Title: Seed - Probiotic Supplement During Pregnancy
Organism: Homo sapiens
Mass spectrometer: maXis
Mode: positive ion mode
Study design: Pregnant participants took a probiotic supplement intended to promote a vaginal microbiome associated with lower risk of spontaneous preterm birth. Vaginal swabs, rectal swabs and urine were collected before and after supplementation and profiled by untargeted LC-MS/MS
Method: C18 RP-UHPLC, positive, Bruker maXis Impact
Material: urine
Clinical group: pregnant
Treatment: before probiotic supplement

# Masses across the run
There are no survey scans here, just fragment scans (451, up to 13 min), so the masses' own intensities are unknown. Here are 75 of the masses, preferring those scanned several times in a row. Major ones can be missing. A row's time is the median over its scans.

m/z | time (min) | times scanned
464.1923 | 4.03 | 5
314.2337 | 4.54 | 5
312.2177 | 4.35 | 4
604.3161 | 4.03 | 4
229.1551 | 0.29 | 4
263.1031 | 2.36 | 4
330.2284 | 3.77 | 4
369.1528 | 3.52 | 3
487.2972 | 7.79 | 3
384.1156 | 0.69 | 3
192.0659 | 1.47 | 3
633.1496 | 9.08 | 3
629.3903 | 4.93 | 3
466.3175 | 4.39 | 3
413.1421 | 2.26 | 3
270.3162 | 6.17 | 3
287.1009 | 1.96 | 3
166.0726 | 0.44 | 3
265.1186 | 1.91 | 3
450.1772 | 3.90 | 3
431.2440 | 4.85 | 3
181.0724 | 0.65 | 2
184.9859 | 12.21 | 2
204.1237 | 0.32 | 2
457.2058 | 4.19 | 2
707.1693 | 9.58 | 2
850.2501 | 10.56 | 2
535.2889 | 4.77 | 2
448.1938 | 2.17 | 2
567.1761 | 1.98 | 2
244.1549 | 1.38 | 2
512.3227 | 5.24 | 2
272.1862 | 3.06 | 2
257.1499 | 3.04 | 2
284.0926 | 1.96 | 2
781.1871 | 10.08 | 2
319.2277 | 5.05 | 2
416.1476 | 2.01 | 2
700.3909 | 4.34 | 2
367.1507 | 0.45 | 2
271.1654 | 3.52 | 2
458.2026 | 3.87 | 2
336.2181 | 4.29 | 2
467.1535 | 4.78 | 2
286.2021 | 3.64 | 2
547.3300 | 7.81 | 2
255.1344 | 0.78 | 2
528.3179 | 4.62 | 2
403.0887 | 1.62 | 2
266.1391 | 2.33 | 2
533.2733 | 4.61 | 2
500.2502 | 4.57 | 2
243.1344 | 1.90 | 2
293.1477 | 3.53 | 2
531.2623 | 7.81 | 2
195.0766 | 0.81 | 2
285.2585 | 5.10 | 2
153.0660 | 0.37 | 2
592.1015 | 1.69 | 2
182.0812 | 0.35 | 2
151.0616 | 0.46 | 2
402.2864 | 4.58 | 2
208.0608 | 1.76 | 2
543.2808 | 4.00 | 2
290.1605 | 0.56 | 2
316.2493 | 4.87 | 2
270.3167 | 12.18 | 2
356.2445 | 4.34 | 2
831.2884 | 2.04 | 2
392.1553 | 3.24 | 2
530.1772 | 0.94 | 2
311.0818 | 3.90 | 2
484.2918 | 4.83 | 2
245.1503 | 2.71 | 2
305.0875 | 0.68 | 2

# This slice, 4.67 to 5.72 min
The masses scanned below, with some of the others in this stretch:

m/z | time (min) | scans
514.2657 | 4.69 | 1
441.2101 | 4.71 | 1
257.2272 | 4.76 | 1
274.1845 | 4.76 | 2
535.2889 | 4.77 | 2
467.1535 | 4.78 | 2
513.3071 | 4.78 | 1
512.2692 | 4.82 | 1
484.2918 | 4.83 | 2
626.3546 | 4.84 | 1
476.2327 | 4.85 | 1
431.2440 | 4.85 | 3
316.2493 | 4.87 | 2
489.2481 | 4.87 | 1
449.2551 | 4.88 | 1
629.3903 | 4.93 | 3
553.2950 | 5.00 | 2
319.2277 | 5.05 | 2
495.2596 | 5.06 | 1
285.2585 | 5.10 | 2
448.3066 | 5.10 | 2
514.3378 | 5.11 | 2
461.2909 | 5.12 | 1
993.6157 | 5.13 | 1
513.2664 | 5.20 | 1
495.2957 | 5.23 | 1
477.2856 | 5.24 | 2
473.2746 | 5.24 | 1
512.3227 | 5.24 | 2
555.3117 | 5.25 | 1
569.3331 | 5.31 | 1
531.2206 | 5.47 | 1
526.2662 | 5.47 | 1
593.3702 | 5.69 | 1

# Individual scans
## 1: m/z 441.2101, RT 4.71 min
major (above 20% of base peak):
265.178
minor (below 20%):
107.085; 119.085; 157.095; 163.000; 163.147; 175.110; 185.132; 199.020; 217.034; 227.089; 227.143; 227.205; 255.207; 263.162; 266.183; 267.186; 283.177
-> Ion C20H34NaO9+, likely [M+Na]+ of C20H34O9; structure open.

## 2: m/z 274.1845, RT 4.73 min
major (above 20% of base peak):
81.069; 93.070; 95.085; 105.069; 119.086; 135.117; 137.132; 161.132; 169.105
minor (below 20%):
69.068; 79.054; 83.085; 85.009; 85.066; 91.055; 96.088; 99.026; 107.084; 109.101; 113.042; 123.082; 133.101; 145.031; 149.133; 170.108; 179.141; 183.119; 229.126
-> Losses from the precursor: C2H7N to 229.126. Ion formula probably C14H28NO2S+.

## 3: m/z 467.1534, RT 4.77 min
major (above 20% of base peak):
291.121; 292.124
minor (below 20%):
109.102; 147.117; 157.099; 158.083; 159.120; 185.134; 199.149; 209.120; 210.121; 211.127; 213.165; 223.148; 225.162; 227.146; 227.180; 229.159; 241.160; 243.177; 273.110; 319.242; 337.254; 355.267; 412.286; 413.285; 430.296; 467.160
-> Losses from the precursor: C6H8O6 to 291.121. Ion C20H28NaO11+, likely [M+Na]+ of C20H28O11; structure open.
Structure candidates for C20H28O11 [M+Na]+, most likely first:
CC12CCC(C(=O)OC3OC(C(=O)O)C(O)C(O)C3O)C(CCC(=O)O)C1CCC2=O (24%)
other (76%)

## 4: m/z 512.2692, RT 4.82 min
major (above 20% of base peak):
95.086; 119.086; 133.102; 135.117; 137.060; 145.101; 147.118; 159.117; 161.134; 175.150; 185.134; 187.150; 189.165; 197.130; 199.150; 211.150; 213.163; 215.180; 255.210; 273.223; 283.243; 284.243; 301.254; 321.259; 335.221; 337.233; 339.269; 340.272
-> Ion formula probably C26H42NO7S+. Likely class: Steroids and steroid derivatives.

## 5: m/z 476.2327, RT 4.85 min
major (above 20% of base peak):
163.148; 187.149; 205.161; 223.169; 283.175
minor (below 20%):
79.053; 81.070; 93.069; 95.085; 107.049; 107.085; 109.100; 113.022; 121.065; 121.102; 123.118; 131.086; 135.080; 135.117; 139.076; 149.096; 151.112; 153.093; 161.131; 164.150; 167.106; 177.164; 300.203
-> Fragments with one fitting formula: 163.148 C12H19+, 149.096 C10H13O+, 135.080 C9H11O+, 107.085 C8H11+, 93.069 C7H9+. Formula: undetermined. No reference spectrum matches.

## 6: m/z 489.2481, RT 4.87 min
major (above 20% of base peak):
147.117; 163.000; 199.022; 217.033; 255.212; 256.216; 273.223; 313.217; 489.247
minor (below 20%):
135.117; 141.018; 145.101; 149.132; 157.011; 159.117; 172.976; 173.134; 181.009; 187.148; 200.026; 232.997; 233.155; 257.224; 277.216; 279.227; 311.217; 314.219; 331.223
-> Androsterone glucuronide, CC12CCC3C(CCC4CC(OC5OC(C(=O)O)C(O)C(O)C5O)CCC43C)C1CCC2=O or a close isomer (C25H38O8, [M+Na]+). Likely class: Steroids and steroid derivatives.
Structure candidates for C25H38O8 [M+Na]+, most likely first:
Androsterone glucuronide, CC12CCC3C(CCC4CC(OC5OC(C(=O)O)C(O)C(O)C5O)CCC43C)C1CCC2=O (44%)
5alpha-dihydrotestosterone 17-O-(beta-glucuronate), CC12CCC(=O)CC1CCC1C2CCC2(C)C(OC3OC(C(=O)O)C(O)C(O)C3O)CCC12 (6%)
other (50%)

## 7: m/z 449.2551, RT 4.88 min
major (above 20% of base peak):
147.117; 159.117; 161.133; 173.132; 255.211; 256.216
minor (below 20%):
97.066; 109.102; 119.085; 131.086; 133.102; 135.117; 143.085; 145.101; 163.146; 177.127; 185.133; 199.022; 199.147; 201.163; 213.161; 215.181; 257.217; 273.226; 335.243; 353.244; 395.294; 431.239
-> Comes out with scan 6, and together they fit one molecule, C25H38O8, as [M+Na]+ there and [M+H-H2O]+ here. Tentatively Androsterone glucuronide, CC12CCC3C(CCC4CC(OC5OC(C(=O)O)C(O)C(O)C5O)CCC43C)C1CCC2=O or a related isomer (C25H38O8, [M+H-H2O]+). Likely class: Steroids and steroid derivatives.

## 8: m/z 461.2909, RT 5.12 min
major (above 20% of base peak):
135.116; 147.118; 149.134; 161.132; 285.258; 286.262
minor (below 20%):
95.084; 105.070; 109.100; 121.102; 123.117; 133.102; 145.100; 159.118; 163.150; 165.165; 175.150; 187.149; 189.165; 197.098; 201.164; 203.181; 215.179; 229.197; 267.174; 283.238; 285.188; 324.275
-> Losses from the precursor: C6H8O6 to 285.258. Fragments with one fitting formula: 161.132 C12H17+, 135.116 C10H15+, 109.100 C8H13+, 105.070 C8H9+. Formula: undetermined. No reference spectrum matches.

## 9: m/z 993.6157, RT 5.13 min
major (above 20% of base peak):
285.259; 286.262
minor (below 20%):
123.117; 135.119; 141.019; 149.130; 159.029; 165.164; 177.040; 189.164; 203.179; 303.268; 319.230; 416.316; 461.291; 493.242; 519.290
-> Ion formula probably C54H89O16+. Another ion of the same compound would help confirm this.

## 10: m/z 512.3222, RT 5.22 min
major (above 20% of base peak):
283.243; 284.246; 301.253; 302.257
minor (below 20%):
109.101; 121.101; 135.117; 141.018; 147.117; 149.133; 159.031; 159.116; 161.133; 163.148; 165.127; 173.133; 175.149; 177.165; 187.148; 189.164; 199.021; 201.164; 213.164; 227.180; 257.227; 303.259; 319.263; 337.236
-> Ion C27H46NO8+, likely [M+NH4]+ of C27H42O8; structure open.

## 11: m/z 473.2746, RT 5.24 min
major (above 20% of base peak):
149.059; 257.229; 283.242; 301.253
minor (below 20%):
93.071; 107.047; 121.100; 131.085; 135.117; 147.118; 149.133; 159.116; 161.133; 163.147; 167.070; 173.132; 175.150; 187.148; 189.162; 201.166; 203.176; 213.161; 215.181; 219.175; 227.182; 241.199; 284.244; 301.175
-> Fragments with one fitting formula: 173.132 C13H17+, 161.133 C12H17+, 149.133 C11H17+, 135.117 C10H15+, 121.100 C9H13+. Formula: undetermined. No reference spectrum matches.

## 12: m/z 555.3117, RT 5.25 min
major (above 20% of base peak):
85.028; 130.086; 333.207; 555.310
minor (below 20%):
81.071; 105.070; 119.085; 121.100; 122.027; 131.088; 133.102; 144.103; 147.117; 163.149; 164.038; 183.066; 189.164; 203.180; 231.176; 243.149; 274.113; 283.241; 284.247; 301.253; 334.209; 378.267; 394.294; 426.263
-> Fragments with one fitting formula: 133.102 C10H13+, 130.086 C6H12NO2+, 119.085 C9H11+, 105.070 C8H9+, 85.028 C4H5O2+. Formula: undetermined. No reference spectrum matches.

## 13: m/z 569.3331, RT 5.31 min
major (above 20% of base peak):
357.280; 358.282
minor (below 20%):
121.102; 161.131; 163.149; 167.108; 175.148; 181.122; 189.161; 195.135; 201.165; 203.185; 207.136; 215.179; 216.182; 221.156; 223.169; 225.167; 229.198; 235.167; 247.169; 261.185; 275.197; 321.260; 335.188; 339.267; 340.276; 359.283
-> Likely CC(CCC(=O)O)C1CCC2C3C(O)CC4CC(OC5OC(C(=O)O)C(O)C(O)C5O)CCC4(C)C3CCC12C or a close isomer (C30H48O10, [M+H]+). Likely class: Steroids and steroid derivatives.

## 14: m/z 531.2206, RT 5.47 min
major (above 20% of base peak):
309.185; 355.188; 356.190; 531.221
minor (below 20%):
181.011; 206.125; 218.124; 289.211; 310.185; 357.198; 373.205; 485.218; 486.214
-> Losses from the precursor: C6H8O6 to 355.188. Ion C26H36NaO10+, likely [M+Na]+ of C26H36O10; structure open.

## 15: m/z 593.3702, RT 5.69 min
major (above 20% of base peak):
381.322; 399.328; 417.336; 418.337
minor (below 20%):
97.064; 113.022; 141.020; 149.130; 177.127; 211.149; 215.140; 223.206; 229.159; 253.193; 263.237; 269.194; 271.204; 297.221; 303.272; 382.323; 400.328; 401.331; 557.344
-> Losses from the precursor: C6H8O6 to 417.336. Ion formula probably C33H53O9+. Another ion of the same compound would help confirm this.

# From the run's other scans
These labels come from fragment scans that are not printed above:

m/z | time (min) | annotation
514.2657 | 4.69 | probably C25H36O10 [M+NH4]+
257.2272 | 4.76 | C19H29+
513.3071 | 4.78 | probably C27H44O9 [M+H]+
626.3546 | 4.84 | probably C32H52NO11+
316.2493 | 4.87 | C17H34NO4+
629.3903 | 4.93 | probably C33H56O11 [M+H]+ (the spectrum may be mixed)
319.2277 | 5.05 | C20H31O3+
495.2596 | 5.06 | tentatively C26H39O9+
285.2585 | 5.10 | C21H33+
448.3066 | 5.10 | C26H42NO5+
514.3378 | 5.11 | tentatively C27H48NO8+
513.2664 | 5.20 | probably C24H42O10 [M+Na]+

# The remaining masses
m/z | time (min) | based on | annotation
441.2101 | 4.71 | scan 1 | probably C20H34O9 [M+Na]+
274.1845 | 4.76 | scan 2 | tentatively C14H28NO2S+
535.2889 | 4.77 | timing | probably [M+Na]+ of the molecule that gives 513.3071 (C27H44O9)
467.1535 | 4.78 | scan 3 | probably C20H28O11 [M+Na]+
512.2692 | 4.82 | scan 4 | tentatively C26H42NO7S+
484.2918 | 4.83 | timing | probably [M+NH4]+ of the molecule that gives 489.2481 (Androsterone glucuronide or an isomer)
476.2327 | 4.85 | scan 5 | unlabelled
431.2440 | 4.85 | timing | probably [M+H-2H2O]+ of the molecule that gives 489.2481 (Androsterone glucuronide or an isomer)
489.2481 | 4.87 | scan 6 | Androsterone glucuronide or an isomer, C25H38O8 [M+Na]+
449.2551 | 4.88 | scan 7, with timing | probably [M+H-H2O]+ of the molecule that gives 489.2481 (Androsterone glucuronide or an isomer)
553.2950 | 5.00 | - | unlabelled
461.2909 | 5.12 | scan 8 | unlabelled
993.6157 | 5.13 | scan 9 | tentatively C54H89O16+
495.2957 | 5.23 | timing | probably [M+H]+ of the molecule that gives 512.3227 (C27H42O8)
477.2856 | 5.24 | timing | probably [M+H-H2O]+ of the molecule that gives 512.3227 (C27H42O8)
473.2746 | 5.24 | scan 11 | unlabelled
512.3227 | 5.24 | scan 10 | probably C27H42O8 [M+NH4]+
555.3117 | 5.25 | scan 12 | unlabelled
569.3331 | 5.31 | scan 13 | likely CC(CCC(=O)O)C1CCC2C3C(O)CC4CC(OC5OC(C(=O)O)C(O)C(O)C5O)CCC4(C)C3CCC12C or an isomer, C30H48O10 [M+H]+
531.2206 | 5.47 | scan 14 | probably C26H36O10 [M+Na]+
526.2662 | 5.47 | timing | probably [M+NH4]+ of the molecule that gives 531.2206 (C26H36O10)
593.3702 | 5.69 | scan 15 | tentatively C33H53O9+

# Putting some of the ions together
- At 4.78 min, 2 masses probably come from one molecule, C27H44O9: 513.3071 [M+H]+ and 535.2889 [M+Na]+.
- At 4.87 min, 4 masses probably come from one molecule, Androsterone glucuronide or an isomer (C25H38O8): 489.2481 [M+Na]+, 484.2918 [M+NH4]+, 449.2551 [M+H-H2O]+ and 431.2440 [M+H-2H2O]+.
- At 5.24 min, 3 masses probably come from one molecule, C27H42O8: 512.3227 [M+NH4]+, 495.2957 [M+H]+ and 477.2856 [M+H-H2O]+.
- At 5.47 min, 2 masses probably come from one molecule, C26H36O10: 531.2206 [M+Na]+ and 526.2662 [M+NH4]+.